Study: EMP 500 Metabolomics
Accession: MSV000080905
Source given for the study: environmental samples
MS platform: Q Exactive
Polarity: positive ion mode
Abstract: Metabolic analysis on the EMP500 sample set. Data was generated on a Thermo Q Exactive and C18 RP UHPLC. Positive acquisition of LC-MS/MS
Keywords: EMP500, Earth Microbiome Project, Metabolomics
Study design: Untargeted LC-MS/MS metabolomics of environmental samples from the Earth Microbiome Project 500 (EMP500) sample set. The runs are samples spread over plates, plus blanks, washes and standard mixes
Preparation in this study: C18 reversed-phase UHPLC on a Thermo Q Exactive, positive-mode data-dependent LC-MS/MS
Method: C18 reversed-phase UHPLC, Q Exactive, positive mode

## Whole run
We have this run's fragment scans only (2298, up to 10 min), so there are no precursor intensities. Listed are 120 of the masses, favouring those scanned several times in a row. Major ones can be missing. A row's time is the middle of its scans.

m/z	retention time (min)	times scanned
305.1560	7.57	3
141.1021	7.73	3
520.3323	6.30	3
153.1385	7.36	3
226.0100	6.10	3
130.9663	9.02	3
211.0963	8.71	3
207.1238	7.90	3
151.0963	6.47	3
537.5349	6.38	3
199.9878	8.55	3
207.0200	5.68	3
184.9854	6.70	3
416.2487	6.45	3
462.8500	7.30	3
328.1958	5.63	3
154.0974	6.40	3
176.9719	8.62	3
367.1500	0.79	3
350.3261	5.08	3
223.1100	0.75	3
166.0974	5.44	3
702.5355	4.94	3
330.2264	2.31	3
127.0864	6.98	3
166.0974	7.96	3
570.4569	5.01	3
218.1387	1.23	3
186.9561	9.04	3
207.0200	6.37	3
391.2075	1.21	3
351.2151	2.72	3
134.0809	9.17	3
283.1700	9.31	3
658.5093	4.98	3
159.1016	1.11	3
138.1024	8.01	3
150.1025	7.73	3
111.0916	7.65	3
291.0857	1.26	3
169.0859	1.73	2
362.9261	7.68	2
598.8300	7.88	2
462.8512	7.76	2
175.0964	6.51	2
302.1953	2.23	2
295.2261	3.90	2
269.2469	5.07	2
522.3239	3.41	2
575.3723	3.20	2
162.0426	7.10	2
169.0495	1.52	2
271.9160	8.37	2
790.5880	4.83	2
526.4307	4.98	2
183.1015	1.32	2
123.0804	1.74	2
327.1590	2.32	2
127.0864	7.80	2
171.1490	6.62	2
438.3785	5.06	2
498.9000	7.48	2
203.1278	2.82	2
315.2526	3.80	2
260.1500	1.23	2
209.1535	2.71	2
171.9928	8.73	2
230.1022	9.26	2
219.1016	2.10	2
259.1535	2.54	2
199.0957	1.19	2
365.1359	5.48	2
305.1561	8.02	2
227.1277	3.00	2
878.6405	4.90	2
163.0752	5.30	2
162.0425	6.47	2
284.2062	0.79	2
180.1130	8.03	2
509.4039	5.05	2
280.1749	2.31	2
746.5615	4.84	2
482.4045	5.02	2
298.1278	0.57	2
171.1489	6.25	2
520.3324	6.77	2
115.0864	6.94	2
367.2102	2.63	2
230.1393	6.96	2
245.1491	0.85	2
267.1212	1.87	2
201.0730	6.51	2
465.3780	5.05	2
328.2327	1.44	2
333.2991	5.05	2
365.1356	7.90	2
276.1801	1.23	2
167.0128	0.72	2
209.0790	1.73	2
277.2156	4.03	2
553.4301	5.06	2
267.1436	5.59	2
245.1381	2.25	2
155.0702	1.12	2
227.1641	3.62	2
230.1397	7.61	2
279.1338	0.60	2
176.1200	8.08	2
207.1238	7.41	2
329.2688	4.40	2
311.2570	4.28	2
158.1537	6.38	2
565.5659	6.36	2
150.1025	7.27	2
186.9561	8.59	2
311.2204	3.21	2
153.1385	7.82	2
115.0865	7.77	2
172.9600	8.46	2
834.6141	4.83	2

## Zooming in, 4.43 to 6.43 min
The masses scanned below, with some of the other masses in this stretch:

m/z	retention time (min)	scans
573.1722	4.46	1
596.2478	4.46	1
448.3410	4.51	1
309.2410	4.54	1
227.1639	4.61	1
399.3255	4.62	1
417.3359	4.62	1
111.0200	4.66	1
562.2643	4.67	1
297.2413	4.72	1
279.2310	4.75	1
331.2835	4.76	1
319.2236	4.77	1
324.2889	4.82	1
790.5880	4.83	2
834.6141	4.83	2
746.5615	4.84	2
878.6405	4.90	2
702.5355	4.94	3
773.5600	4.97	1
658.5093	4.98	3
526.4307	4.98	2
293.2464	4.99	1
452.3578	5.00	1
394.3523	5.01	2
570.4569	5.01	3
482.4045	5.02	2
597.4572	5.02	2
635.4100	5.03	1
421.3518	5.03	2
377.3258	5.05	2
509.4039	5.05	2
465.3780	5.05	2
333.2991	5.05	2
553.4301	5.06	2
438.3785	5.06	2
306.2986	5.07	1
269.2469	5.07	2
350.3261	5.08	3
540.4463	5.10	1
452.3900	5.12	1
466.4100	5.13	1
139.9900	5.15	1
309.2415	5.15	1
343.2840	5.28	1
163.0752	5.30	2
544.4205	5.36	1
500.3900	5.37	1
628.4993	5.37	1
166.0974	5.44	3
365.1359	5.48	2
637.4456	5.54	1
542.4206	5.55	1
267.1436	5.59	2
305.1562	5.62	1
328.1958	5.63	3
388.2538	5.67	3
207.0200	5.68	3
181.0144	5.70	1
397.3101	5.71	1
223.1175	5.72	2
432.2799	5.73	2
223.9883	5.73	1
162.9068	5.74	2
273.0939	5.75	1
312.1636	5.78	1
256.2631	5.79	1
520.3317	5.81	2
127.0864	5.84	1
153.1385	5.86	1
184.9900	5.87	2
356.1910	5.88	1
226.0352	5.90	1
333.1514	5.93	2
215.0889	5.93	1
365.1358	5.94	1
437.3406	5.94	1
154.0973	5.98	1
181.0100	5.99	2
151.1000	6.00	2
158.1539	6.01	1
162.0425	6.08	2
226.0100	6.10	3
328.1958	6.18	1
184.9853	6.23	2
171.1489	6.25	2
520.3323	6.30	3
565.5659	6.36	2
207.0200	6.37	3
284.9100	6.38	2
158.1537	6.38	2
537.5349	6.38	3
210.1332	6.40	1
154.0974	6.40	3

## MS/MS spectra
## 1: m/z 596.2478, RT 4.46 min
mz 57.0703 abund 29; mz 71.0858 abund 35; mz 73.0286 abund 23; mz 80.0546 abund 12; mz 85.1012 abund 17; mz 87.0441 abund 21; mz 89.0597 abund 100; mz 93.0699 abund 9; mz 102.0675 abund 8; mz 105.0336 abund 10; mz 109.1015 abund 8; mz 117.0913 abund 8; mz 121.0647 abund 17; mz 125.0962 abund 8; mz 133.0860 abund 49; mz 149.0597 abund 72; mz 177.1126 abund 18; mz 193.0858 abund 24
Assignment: Fragments with one fitting formula: 125.0962 C8H13O+, 117.0913 C6H13O2+, 109.1015 C8H13+, 93.0699 C7H9+, 89.0597 C4H9O2+, 87.0441 C4H7O2+, 85.1012 C6H13+, 73.0286 C3H5O2+, 71.0858 C5H11+, 57.0703 C4H9+. Often a marker: 89.0597 (polyethylene glycol unit); isomers are possible. Formula candidates: C32H38NO10+ 0.36. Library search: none.

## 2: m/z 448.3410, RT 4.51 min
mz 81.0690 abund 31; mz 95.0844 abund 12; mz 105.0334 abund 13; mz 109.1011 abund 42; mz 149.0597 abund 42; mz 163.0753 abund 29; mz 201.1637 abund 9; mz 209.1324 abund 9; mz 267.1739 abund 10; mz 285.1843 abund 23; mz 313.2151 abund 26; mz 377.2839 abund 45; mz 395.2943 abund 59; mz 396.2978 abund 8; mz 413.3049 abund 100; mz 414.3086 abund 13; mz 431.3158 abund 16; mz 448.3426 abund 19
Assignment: C27H46NO4+; most likely C27H42O4 as [M+NH4]+. No structure assigned. Class: Steroids and steroid derivatives.
Peak formulas, by exact mass:
- 448.3426 C27H46NO4+ precursor
- 431.3158 C27H43O4+ loss of NH3
- 413.3049 C27H41O3+ loss of H2O + NH3
- 395.2943 C27H39O2+ loss of 2 H2O + NH3
- 377.2839 C27H37O+
- 209.1324 C16H17+
- 201.1637 C15H21+
- 163.0753 C10H11O2+
- 149.0597 C9H9O2+
- 109.1011 C8H13+
- 105.0334 C7H5O+
- 81.0690 C6H9+

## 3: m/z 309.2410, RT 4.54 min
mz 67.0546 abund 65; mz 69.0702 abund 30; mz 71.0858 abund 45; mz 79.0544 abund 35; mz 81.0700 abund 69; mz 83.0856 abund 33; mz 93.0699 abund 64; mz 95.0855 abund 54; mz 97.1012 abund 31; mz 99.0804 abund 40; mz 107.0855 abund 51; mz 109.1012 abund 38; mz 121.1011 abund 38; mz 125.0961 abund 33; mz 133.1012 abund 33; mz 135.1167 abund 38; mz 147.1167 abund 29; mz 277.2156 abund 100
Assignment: A weak lead: FA 18:3;O methyl ester, C19H32O3, [M+H]+.
Peak formulas, by exact mass:
- 277.2156 C18H29O2+ loss of CH4O
- 147.1167 C11H15+ loss of C8H18O3
- 135.1167 C10H15+ loss of C9H18O3
- 133.1012 C10H13+ loss of C9H20O3
- 125.0961 C8H13O+ loss of C11H20O2
- 121.1011 C9H13+ loss of C10H20O3
- 109.1012 C8H13+
- 107.0855 C8H11+
- 99.0804 C6H11O+
- 97.1012 C7H13+
- 95.0855 C7H11+
- 93.0699 C7H9+
- 83.0856 C6H11+
- 81.0700 C6H9+
- 79.0544 C6H7+
- 71.0858 C5H11+
- 69.0702 C5H9+
- 67.0546 C5H7+

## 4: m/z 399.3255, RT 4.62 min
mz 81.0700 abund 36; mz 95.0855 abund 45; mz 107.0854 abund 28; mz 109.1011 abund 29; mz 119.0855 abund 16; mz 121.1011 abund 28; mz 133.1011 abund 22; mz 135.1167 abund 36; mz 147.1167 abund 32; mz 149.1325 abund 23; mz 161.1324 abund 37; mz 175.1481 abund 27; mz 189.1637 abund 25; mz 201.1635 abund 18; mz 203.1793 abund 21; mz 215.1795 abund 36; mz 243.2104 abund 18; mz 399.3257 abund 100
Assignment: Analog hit: ChenoDeoxyCholic acid | CC(CCC(=O)O)C1CCC2C3C(O)CC4CC(O)CCC4(C)C3CCC12C | [M+H-2H2O]+ | delta +42.0470 | +C3H6. That gives C27H43O2+.
Peak formulas, by exact mass:
- 399.3257 C27H43O2+ precursor
- 243.2104 C18H27+ loss of C9H16O2
- 215.1795 C16H23+ loss of C11H20O2
- 203.1793 C15H23+ loss of C12H20O2
- 201.1635 C15H21+ loss of C12H22O2
- 189.1637 C14H21+
- 175.1481 C13H19+
- 161.1324 C12H17+
- 149.1325 C11H17+
- 147.1167 C11H15+
- 135.1167 C10H15+
- 133.1011 C10H13+
- 121.1011 C9H13+
- 119.0855 C9H11+
- 109.1011 C8H13+
- 107.0854 C8H11+
- 95.0855 C7H11+
- 81.0700 C6H9+

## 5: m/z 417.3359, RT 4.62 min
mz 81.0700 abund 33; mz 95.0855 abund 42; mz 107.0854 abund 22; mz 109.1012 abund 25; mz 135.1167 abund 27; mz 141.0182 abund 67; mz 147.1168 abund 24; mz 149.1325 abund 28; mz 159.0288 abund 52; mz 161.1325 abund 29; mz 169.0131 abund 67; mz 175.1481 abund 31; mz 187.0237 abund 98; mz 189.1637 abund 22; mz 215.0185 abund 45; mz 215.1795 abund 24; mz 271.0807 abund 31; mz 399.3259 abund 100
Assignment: Tentative composition C27H45O3+. Class: Steroids and steroid derivatives.
Peak formulas, by exact mass:
- 399.3259 C27H43O2+ loss of H2O
- 215.1795 C16H23+
- 189.1637 C14H21+
- 175.1481 C13H19+
- 161.1325 C12H17+
- 149.1325 C11H17+
- 147.1168 C11H15+
- 135.1167 C10H15+
- 109.1012 C8H13+
- 107.0854 C8H11+
- 95.0855 C7H11+
- 81.0700 C6H9+

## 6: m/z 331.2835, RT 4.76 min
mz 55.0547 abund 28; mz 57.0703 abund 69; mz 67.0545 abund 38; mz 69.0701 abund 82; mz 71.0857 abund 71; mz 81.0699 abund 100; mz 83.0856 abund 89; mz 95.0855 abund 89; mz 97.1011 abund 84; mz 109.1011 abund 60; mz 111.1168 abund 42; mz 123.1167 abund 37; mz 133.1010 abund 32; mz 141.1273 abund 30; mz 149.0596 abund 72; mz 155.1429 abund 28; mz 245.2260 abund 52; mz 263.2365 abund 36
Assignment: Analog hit: Nephromopsic acid | CCCCCCCCCCCCCC1OC(=O)C(C)C1C(=O)O | [M+CH3OH+H]+ | delta -27.9949 | -CO. Likely C18H34O3, observed as [M+CH3OH+H]+. Treat the relationship as a lead only.
Peak formulas, by exact mass:
- 263.2365 C18H31O+
- 245.2260 C18H29+
- 133.1010 C10H13+
- 123.1167 C9H15+
- 111.1168 C8H15+
- 109.1011 C8H13+
- 97.1011 C7H13+
- 95.0855 C7H11+
- 83.0856 C6H11+
- 81.0699 C6H9+
- 71.0857 C5H11+
- 69.0701 C5H9+
- 67.0545 C5H7+
- 57.0703 C4H9+
- 55.0547 C4H7+

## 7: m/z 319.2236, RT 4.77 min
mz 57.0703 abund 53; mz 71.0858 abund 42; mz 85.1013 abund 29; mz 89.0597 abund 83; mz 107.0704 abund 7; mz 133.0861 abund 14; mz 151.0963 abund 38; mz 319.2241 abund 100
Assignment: Composition C18H32NaO3+; not identified further. Another ion of the same compound would help confirm this.
Peak formulas, by exact mass:
- 319.2241 C18H32NaO3+ precursor
- 107.0704 C4H11O3+
- 85.1013 C6H13+
- 71.0858 C5H11+
- 57.0703 C4H9+

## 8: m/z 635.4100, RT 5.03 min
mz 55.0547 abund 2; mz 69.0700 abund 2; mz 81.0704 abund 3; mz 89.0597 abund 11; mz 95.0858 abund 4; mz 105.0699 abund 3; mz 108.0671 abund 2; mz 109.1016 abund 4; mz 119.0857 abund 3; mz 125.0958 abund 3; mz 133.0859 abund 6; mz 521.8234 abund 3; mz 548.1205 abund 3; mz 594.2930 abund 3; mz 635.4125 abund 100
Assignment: Fragments with one fitting formula: 119.0857 C9H11+, 109.1016 C8H13+, 105.0699 C8H9+, 95.0858 C7H11+, 89.0597 C4H9O2+, 81.0704 C6H9+, 69.0700 C5H9+, 55.0547 C4H7+. Often a marker: 89.0597 (polyethylene glycol unit); isomers are possible. Formula candidates: C31H59N2O11+ 0.10. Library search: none.

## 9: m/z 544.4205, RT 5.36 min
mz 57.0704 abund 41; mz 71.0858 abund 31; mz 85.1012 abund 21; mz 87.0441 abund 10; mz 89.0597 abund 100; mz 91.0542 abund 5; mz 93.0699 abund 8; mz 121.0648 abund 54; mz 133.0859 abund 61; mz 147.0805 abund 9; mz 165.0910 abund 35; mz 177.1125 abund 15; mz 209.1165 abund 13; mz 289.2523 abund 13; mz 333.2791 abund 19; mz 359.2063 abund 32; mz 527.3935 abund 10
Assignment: Composition C30H58NO7+; not identified further. Class: Benzene and substituted derivatives.
Peak formulas, by exact mass:
- 527.3935 C30H55O7+ loss of NH3
- 359.2063 C18H31O7+ loss of C12H27N
- 289.2523 C20H33O+
- 209.1165 C12H17O3+
- 165.0910 C10H13O2+
- 147.0805 C10H11O+
- 121.0648 C8H9O+
- 93.0699 C7H9+
- 91.0542 C7H7+
- 87.0441 C4H7O2+
- 85.1012 C6H13+
- 71.0858 C5H11+
- 57.0704 C4H9+

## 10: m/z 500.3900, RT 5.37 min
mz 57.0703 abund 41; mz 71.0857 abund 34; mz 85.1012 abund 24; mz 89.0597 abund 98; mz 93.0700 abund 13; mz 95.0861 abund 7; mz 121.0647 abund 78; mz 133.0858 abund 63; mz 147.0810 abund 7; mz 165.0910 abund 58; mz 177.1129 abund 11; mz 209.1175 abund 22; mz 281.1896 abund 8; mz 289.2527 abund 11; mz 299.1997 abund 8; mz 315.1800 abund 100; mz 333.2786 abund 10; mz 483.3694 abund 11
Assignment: Tentatively CCCCCCCCCCCCc1ccc(OCCOCCOCCOCCOCCO)cc1 or a related isomer (C28H50O6, [M+NH4]+). Class: Benzene and substituted derivatives.
Possible structures for C28H50O6 [M+NH4]+ (probability):
- CCCCCCCCCCCCc1ccc(OCCOCCOCCOCCOCCO)cc1, p=17%
- CCCCCCCCCC(C)(C)c1ccc(OCCOCCOCCOCCOCCO)cc1 (in silico), p=5%
- other, p=78%
Peak formulas, by exact mass:
- 483.3694 C28H51O6+ loss of NH3
- 315.1800 C16H27O6+ loss of C12H27N
- 209.1175 C12H17O3+
- 165.0910 C10H13O2+
- 147.0810 C10H11O+
- 121.0647 C8H9O+
- 95.0861 C7H11+
- 93.0700 C7H9+
- 85.1012 C6H13+
- 71.0857 C5H11+
- 57.0703 C4H9+

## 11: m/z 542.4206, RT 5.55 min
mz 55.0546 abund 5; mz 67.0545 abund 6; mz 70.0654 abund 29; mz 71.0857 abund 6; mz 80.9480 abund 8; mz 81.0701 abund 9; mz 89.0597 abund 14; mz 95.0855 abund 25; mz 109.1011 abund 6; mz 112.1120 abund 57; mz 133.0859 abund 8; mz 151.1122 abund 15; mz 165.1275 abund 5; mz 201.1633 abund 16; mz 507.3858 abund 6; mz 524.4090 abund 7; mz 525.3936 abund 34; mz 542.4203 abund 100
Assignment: Tentative composition C34H56NO4+.
Peak formulas, by exact mass:
- 542.4203 C34H56NO4+ precursor
- 525.3936 C34H53O4+ loss of NH3
- 524.4090 C34H54NO3+ loss of H2O
- 507.3858 C34H51O3+ loss of H2O + NH3
- 201.1633 C15H21+
- 165.1275 C11H17O+
- 151.1122 C10H15O+
- 112.1120 C7H14N+
- 109.1011 C8H13+
- 95.0855 C7H11+
- 81.0701 C6H9+
- 71.0857 C5H11+
- 70.0654 C4H8N+
- 67.0545 C5H7+
- 55.0546 C4H7+

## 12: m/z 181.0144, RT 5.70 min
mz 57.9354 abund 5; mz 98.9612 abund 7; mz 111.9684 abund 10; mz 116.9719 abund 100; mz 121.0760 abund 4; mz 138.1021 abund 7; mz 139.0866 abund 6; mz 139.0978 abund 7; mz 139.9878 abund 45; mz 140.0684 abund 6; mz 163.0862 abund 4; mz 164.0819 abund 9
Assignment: Probably not a sample metabolite as such: nickel adduct ion, NiC6H9N3+.

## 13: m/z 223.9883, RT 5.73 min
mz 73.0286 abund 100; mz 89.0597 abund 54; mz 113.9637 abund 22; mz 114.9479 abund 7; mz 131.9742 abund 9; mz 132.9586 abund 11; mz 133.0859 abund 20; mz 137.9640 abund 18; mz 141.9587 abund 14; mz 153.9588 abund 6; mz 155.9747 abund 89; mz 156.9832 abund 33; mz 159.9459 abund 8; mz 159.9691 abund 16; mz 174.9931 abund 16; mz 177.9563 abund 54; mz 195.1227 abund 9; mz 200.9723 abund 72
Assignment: Reads as inorganic or metal-containing ion.

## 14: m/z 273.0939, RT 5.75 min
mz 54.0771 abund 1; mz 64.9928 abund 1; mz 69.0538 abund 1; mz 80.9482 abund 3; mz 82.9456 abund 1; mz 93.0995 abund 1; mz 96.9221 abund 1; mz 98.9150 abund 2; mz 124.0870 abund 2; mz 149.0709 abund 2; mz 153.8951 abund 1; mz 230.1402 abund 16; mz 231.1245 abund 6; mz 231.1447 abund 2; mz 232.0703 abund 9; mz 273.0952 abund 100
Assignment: Tentative composition C10H18NaO7+. Another ion of the same compound would help confirm this.

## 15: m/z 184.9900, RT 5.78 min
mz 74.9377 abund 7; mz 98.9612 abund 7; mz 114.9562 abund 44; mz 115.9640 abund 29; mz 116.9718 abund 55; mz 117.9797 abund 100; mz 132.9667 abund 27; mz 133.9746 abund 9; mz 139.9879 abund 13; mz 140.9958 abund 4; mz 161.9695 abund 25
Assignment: Reads as inorganic or metal-containing ion.

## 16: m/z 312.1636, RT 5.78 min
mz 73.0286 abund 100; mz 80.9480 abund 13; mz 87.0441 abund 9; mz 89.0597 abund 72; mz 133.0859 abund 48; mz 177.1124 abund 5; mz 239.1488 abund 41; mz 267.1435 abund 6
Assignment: C12H26NO8+; most likely C12H22O8 as [M+NH4]+. No structure assigned.
Possible structures for C12H22O8 [M+NH4]+ (probability):
- O=COCCOCCOCCOCCOCCOC=O (in silico), p=18%
- other, p=82%
Peak formulas, by exact mass:
- 267.1435 C11H23O7+ loss of CH3NO
- 239.1488 C10H23O6+ loss of C2H3NO2
- 177.1124 C8H17O4+ loss of C4H9NO4
- 133.0859 C6H13O3+ loss of C6H13NO5
- 89.0597 C4H9O2+
- 87.0441 C4H7O2+
- 73.0286 C3H5O2+

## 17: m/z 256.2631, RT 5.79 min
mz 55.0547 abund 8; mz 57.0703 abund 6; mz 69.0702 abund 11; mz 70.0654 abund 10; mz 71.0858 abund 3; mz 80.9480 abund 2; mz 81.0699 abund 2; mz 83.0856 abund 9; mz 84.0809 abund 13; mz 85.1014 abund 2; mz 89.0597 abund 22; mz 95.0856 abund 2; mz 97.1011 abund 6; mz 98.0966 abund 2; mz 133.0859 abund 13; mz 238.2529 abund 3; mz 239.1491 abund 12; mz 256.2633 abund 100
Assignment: C16H34NO+; most likely C16H33NO as [M+H]+. No structure assigned.
Peak formulas, by exact mass:
- 256.2633 C16H34NO+ precursor
- 238.2529 C16H32N+ loss of H2O
- 98.0966 C6H12N+ loss of C10H22O
- 97.1011 C7H13+ loss of C9H21NO
- 95.0856 C7H11+
- 85.1014 C6H13+ loss of C10H21NO
- 84.0809 C5H10N+ loss of C11H24O
- 83.0856 C6H11+ loss of C10H23NO
- 81.0699 C6H9+
- 71.0858 C5H11+ loss of C11H23NO
- 70.0654 C4H8N+ loss of C12H26O
- 69.0702 C5H9+ loss of C11H25NO
- 57.0703 C4H9+ loss of C12H25NO
- 55.0547 C4H7+

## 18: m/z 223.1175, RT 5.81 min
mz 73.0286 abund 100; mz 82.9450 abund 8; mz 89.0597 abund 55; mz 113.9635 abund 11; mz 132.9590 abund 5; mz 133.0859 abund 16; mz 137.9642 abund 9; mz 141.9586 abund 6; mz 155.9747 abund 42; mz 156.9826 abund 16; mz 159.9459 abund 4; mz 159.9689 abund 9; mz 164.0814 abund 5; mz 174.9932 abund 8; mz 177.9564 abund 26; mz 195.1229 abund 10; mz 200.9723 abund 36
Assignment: [M+H]+ of C9H18O6; best candidate, uncertain: 2-[2-[2-(2-hydroxyethoxy)ethoxy]ethoxy]ethyl formate, O=COCCOCCOCCOCCO. Class: Carboxylic acids and derivatives.
Possible structures for C9H18O6 [M+H]+ (probability):
- 2-[2-[2-(2-hydroxyethoxy)ethoxy]ethoxy]ethyl formate, O=COCCOCCOCCOCCO, p=50%
- other, p=50%
Peak formulas, by exact mass:
- 195.1229 C8H19O5+ loss of CO
- 133.0859 C6H13O3+ loss of C3H6O3
- 89.0597 C4H9O2+ loss of C5H10O4
- 73.0286 C3H5O2+ loss of C6H14O4

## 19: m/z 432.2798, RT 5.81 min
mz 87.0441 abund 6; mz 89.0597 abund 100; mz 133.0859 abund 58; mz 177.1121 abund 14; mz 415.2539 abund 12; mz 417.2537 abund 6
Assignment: Likely Nonaethylene glycol, OCCOCCOCCOCCOCCOCCOCCOCCOCCO (C18H38O10, [M+NH4]+).
Possible structures for C18H38O10 [M+NH4]+ (probability):
- Nonaethylene glycol, OCCOCCOCCOCCOCCOCCOCCOCCOCCO, p=88%
- other, p=12%
Peak formulas, by exact mass:
- 415.2539 C18H39O10+ loss of NH3
- 177.1121 C8H17O4+
- 133.0859 C6H13O3+
- 89.0597 C4H9O2+
- 87.0441 C4H7O2+

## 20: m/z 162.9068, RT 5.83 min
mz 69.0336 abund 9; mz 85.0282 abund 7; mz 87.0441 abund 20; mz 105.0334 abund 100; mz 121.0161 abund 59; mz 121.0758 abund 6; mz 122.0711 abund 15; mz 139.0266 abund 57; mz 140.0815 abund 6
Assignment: No formula scored well. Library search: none.

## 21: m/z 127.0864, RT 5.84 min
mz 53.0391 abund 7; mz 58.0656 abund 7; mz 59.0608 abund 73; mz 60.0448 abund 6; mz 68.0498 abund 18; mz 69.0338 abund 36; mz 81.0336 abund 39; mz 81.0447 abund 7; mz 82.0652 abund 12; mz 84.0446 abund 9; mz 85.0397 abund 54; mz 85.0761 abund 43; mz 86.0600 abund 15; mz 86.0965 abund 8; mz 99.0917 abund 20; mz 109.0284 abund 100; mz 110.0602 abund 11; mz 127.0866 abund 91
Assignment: C6H11N2O+; most likely C6H10N2O as [M+H]+. No structure assigned.
Possible structures for C6H10N2O [M+H]+ (probability):
- 2,4-dimethyl-4,5-dihydro-1H-pyrimidin-6-one, CC1=NC(C)CC(=O)N1, p=51%
- 2,5-dimethyl-4,5-dihydro-1H-pyrimidin-6-one, CC1=NCC(C)C(=O)N1, p=12%
- 2-methyl-1,4,5,6-tetrahydro-1,3-diazepin-7-one, CC1=NCCCC(=O)N1, p=5%
- other, p=32%
Peak formulas, by exact mass:
- 127.0866 C6H11N2O+ precursor
- 110.0602 C6H8NO+ loss of NH3
- 99.0917 C5H11N2+ loss of CO
- 86.0600 C4H8NO+ loss of C2H3N
- 85.0761 C4H9N2+ loss of C2H2O
- 85.0397 C3H5N2O+ loss of C3H6
- 84.0446 C4H6NO+ loss of C2H5N
- 82.0652 C5H8N+ loss of CH3NO
- 81.0447 C4H5N2+ loss of C2H6O
- 81.0336 C5H5O+ loss of CH6N2
- 69.0338 C4H5O+ loss of C2H6N2
- 68.0498 C4H6N+ loss of C2H5NO
- 60.0448 C2H6NO+ loss of C4H5N
- 59.0608 C2H7N2+ loss of C4H4O
- 58.0656 C3H8N+ loss of C3H3NO
- 53.0391 C4H5+ loss of C2H6N2O

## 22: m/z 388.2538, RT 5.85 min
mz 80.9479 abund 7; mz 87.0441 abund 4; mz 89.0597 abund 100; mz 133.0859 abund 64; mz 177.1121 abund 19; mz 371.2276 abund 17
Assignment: Likely Octaethylene glycol, OCCOCCOCCOCCOCCOCCOCCOCCO (C16H34O9, [M+NH4]+).
Possible structures for C16H34O9 [M+NH4]+ (probability):
- Octaethylene glycol, OCCOCCOCCOCCOCCOCCOCCOCCO, p=90%
- other, p=10%
Peak formulas, by exact mass:
- 371.2276 C16H35O9+ loss of NH3
- 177.1121 C8H17O4+
- 133.0859 C6H13O3+
- 89.0597 C4H9O2+
- 87.0441 C4H7O2+

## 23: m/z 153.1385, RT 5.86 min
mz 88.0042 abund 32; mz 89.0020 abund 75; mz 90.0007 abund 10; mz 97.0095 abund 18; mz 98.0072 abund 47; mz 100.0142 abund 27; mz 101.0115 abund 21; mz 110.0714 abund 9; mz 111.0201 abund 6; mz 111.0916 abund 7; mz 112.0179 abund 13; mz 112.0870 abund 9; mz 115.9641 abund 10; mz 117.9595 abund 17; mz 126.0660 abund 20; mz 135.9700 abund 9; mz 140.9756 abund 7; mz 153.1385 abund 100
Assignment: Tentative composition C9H17N2+. This scan alone may not settle the call. Much of the strong signal is not assigned to this ion.

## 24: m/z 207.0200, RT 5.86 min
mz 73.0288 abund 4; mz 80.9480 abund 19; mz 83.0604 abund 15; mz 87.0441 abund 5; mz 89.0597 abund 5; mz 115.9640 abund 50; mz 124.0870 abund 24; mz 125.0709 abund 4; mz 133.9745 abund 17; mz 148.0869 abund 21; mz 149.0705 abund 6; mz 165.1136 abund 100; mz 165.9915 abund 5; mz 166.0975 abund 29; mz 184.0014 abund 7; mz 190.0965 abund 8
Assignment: No formula scored well. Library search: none.

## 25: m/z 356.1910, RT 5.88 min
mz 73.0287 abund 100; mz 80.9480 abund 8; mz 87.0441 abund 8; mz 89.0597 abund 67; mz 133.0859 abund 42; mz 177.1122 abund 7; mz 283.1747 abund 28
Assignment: Tentative composition C14H30NO9+.
Possible structures for C14H26O9 [M+NH4]+ (probability):
- O=COCCOCCOCCOCCOCCOCCOC=O (in silico), p=9%
- O=C(O)CCOCCOCCOCCOCCOCCC(=O)O, p=4%
- other, p=87%
Peak formulas, by exact mass:
- 283.1747 C12H27O7+ loss of C2H3NO2
- 177.1122 C8H17O4+ loss of C6H13NO5
- 133.0859 C6H13O3+
- 89.0597 C4H9O2+
- 87.0441 C4H7O2+
- 73.0287 C3H5O2+

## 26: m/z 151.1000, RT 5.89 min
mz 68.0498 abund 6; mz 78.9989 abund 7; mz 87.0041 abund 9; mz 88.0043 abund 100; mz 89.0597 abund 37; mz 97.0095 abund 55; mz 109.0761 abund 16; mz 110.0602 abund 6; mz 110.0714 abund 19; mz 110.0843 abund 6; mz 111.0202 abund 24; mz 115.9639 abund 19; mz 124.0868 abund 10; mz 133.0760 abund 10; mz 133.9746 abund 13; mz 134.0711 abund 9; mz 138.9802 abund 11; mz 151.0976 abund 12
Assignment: Fragments with one fitting formula: 110.0602 C6H8NO+, 68.0498 C4H6N+. No formula scored well. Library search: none.

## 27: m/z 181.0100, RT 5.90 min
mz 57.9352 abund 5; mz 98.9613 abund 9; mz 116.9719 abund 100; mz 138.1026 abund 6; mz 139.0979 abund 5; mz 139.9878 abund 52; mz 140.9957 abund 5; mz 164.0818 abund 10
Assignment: Reads as inorganic or metal-containing ion. This scan alone may not settle the call.

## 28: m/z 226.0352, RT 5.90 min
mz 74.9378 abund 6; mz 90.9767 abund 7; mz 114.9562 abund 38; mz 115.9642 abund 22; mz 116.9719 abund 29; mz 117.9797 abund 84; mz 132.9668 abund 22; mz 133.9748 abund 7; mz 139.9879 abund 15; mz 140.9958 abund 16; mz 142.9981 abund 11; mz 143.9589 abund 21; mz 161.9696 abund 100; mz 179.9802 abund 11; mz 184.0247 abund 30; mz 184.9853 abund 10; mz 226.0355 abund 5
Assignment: Reads as inorganic or metal-containing ion.

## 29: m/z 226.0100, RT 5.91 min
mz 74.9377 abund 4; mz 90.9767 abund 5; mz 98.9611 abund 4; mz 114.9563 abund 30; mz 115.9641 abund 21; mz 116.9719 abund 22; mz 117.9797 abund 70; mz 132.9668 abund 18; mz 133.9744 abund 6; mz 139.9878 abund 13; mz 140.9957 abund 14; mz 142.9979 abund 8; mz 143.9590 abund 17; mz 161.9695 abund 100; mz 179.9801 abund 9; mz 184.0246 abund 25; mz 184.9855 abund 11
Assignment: Reads as inorganic or metal-containing ion.

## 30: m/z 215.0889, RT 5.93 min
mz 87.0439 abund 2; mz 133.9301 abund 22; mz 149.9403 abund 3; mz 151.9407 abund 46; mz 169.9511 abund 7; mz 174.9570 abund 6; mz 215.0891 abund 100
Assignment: Reads as inorganic or metal-containing ion.

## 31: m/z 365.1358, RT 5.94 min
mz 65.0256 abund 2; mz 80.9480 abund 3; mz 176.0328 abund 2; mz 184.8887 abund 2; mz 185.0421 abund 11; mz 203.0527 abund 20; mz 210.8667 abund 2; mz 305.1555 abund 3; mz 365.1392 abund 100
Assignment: Formula candidates: C18H25N2O2S2+ 0.08. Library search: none.

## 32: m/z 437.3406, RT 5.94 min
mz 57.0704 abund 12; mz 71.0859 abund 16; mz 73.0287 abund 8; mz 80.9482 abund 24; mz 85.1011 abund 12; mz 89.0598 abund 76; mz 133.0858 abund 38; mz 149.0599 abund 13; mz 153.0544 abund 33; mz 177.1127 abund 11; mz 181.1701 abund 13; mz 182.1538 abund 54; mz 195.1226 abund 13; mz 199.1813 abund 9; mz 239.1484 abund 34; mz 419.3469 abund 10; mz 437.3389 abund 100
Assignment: Tentative composition C30H45O2+. This scan alone may not settle the call.

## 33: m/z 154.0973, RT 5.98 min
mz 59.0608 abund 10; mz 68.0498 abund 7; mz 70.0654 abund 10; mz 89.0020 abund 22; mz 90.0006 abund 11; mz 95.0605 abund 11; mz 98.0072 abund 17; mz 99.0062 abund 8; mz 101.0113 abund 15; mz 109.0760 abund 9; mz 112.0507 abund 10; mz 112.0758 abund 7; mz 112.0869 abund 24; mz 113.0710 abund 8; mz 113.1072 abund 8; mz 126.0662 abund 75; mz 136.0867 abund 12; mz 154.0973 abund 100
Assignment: C7H12N3O+; most likely C7H11N3O as [M+H]+. No structure assigned.
Possible structures for C7H11N3O [M+H]+ (probability):
- N-Acetylhistamine, CC(=O)NCCc1c[nH]cn1, p=24%
- other, p=76%
Peak formulas, by exact mass:
- 154.0973 C7H12N3O+ precursor
- 136.0867 C7H10N3+ loss of H2O
- 126.0662 C5H8N3O+ loss of C2H4
- 113.0710 C5H9N2O+ loss of C2H3N
- 112.0869 C5H10N3+ loss of C2H2O
- 112.0758 C6H10NO+ loss of CH2N2
- 112.0507 C4H6N3O+ loss of C3H6
- 109.0760 C6H9N2+ loss of CH3NO
- 95.0605 C5H7N2+ loss of C2H5NO
- 70.0654 C4H8N+ loss of C3H4N2O
- 68.0498 C4H6N+ loss of C3H6N2O
- 59.0608 C2H7N2+ loss of C5H5NO

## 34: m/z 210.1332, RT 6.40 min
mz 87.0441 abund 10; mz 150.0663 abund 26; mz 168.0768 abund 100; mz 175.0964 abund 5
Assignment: C8H20NO5+; most likely C8H16O5 as [M+NH4]+. No structure assigned. Much of the strong signal is not assigned to this ion.

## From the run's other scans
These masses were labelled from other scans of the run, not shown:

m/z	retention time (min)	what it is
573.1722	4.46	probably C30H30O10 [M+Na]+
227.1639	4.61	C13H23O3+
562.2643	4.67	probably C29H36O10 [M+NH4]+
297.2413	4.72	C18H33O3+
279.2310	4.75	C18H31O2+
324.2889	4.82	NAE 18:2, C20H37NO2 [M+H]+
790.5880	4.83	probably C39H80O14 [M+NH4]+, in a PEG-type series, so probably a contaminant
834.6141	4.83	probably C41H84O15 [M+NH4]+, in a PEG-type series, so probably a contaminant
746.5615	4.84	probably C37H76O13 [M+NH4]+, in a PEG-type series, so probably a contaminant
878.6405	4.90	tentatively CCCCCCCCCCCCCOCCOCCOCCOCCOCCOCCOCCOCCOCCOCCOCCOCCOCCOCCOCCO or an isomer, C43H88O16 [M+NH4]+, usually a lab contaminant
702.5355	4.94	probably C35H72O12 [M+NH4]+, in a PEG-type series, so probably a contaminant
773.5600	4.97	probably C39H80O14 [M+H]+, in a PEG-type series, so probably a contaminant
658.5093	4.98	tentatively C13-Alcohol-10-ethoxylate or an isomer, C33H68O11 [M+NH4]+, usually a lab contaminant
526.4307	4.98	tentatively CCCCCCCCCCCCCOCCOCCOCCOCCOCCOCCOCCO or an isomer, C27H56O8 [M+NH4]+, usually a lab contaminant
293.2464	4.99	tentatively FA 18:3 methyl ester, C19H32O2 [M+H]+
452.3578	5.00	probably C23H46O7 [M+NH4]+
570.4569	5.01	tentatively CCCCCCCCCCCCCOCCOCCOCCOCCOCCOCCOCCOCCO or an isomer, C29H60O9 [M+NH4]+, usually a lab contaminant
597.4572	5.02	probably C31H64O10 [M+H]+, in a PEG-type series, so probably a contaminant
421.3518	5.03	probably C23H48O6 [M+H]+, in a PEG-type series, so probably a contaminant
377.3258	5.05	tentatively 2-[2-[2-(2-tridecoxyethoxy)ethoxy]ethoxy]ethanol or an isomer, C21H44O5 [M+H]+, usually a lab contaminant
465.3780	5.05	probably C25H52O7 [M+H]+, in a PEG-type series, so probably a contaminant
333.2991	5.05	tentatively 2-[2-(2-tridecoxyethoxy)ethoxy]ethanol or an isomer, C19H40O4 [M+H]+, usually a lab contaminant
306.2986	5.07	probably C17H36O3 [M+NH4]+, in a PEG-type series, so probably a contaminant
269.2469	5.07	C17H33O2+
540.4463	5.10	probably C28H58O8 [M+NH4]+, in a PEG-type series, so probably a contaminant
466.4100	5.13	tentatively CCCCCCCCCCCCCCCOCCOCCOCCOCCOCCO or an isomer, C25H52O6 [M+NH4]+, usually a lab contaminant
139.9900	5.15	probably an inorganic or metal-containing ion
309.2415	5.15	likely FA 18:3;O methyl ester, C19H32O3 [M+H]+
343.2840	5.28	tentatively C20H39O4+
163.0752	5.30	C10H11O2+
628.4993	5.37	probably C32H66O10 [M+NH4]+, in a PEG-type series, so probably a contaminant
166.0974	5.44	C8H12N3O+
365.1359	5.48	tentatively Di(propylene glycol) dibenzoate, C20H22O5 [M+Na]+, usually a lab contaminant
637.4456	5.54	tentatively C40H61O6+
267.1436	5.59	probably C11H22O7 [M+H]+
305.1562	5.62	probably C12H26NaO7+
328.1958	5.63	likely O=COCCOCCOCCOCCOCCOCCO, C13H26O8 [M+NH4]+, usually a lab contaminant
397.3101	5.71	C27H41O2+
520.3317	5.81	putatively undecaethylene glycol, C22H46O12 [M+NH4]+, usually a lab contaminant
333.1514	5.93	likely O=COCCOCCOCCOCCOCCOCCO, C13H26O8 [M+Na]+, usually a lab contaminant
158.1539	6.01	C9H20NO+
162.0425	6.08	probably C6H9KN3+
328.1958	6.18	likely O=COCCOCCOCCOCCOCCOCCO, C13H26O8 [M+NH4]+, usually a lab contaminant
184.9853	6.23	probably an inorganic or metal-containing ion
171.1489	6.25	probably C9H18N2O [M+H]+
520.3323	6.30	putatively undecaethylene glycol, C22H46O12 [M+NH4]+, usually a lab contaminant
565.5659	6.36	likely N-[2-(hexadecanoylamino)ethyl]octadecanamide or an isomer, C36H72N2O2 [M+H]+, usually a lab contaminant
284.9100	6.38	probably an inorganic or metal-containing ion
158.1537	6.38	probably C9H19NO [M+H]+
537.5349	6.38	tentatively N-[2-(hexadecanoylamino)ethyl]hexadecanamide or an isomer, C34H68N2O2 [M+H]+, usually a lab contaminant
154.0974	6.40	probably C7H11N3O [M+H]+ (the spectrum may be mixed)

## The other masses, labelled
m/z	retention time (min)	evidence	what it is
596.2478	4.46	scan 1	unlabelled
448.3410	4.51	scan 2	probably C27H42O4 [M+NH4]+
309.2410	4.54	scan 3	tentatively FA 18:3;O methyl ester, C19H32O3 [M+H]+
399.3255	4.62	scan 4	C27H43O2+
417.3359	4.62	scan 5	tentatively C27H45O3+
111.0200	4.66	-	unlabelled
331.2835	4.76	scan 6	probably C18H34O3 [M+CH3OH+H]+
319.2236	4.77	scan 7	probably C18H32NaO3+
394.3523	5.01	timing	probably [M+NH4]+ of the molecule that gives 377.3258 (C21H44O5), usually a lab contaminant
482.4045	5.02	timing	probably [M+NH4]+ of the molecule that gives 465.3780 (C25H52O7), in a PEG-type series, so probably a contaminant
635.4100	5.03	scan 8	unlabelled
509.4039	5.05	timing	probably [M+H]+ of the molecule that gives 526.4307 (tentatively CCCCCCCCCCCCCOCCOCCOCCOCCOCCOCCOCCO or an isomer), usually a lab contaminant
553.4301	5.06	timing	probably [M+H]+ of the molecule that gives 570.4569 (tentatively CCCCCCCCCCCCCOCCOCCOCCOCCOCCOCCOCCOCCO or an isomer), usually a lab contaminant
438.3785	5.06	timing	probably [M+NH4]+ of the molecule that gives 421.3518 (C23H48O6), in a PEG-type series, so probably a contaminant
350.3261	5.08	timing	probably [M+NH4]+ of the molecule that gives 333.2991 (tentatively 2-[2-(2-tridecoxyethoxy)ethoxy]ethanol or an isomer), usually a lab contaminant
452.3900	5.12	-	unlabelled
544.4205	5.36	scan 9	C30H58NO7+
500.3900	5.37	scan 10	tentatively CCCCCCCCCCCCc1ccc(OCCOCCOCCOCCOCCO)cc1 or an isomer, C28H50O6 [M+NH4]+, usually a lab contaminant
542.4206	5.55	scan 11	tentatively C34H56NO4+
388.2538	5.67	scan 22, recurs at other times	likely Octaethylene glycol, C16H34O9 [M+NH4]+, usually a lab contaminant (perhaps background, or a peak's tail)
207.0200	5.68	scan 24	unlabelled
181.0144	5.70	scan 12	probably a nickel adduct ion
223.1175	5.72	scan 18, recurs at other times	tentatively 2-[2-[2-(2-hydroxyethoxy)ethoxy]ethoxy]ethyl formate, C9H18O6 [M+H]+, usually a lab contaminant (perhaps background, or a peak's tail)
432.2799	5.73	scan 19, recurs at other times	likely Nonaethylene glycol, C18H38O10 [M+NH4]+, usually a lab contaminant (perhaps background, or a peak's tail)
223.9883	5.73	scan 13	probably an inorganic or metal-containing ion
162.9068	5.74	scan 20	unlabelled
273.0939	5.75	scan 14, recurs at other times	tentatively C10H18NaO7+ (perhaps background, or a peak's tail)
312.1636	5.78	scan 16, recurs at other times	probably C12H22O8 [M+NH4]+ (perhaps background, or a peak's tail)
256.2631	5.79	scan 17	probably C16H33NO [M+H]+
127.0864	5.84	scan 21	probably C6H10N2O [M+H]+
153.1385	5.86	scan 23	tentatively C9H17N2+ (the spectrum may be mixed)
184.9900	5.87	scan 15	probably an inorganic or metal-containing ion
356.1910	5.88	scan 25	tentatively C14H30NO9+
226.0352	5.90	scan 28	probably an inorganic or metal-containing ion
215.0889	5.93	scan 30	probably an inorganic or metal-containing ion
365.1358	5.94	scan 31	unlabelled
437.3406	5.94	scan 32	tentatively C30H45O2+
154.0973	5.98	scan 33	probably C7H11N3O [M+H]+
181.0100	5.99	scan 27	probably an inorganic or metal-containing ion
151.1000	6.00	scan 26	unlabelled
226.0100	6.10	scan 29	probably an inorganic or metal-containing ion
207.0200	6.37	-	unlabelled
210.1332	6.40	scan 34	probably C8H16O5 [M+NH4]+ (the spectrum may be mixed)

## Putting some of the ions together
- At 4.98 min, 2 masses probably come from one molecule, tentatively CCCCCCCCCCCCCOCCOCCOCCOCCOCCOCCOCCO or an isomer (C27H56O8), usually a lab contaminant: 526.4307 [M+NH4]+ and 509.4039 [M+H]+.
- At 5.01 min, 2 masses probably come from one molecule, tentatively CCCCCCCCCCCCCOCCOCCOCCOCCOCCOCCOCCOCCO or an isomer (C29H60O9), usually a lab contaminant: 570.4569 [M+NH4]+ and 553.4301 [M+H]+.
- At 5.03 min, 2 masses probably come from one molecule, C23H48O6, in a PEG-type series, so probably a contaminant: 421.3518 [M+H]+ and 438.3785 [M+NH4]+.
- At 5.05 min, 2 masses probably come from one molecule, tentatively 2-[2-[2-(2-tridecoxyethoxy)ethoxy]ethoxy]ethanol or an isomer (C21H44O5), usually a lab contaminant: 377.3258 [M+H]+ and 394.3523 [M+NH4]+.
- At 5.05 min, 2 masses probably come from one molecule, C25H52O7, in a PEG-type series, so probably a contaminant: 465.3780 [M+H]+ and 482.4045 [M+NH4]+.
- At 5.05 min, 2 masses probably come from one molecule, tentatively 2-[2-(2-tridecoxyethoxy)ethoxy]ethanol or an isomer (C19H40O4), usually a lab contaminant: 333.2991 [M+H]+ and 350.3261 [M+NH4]+.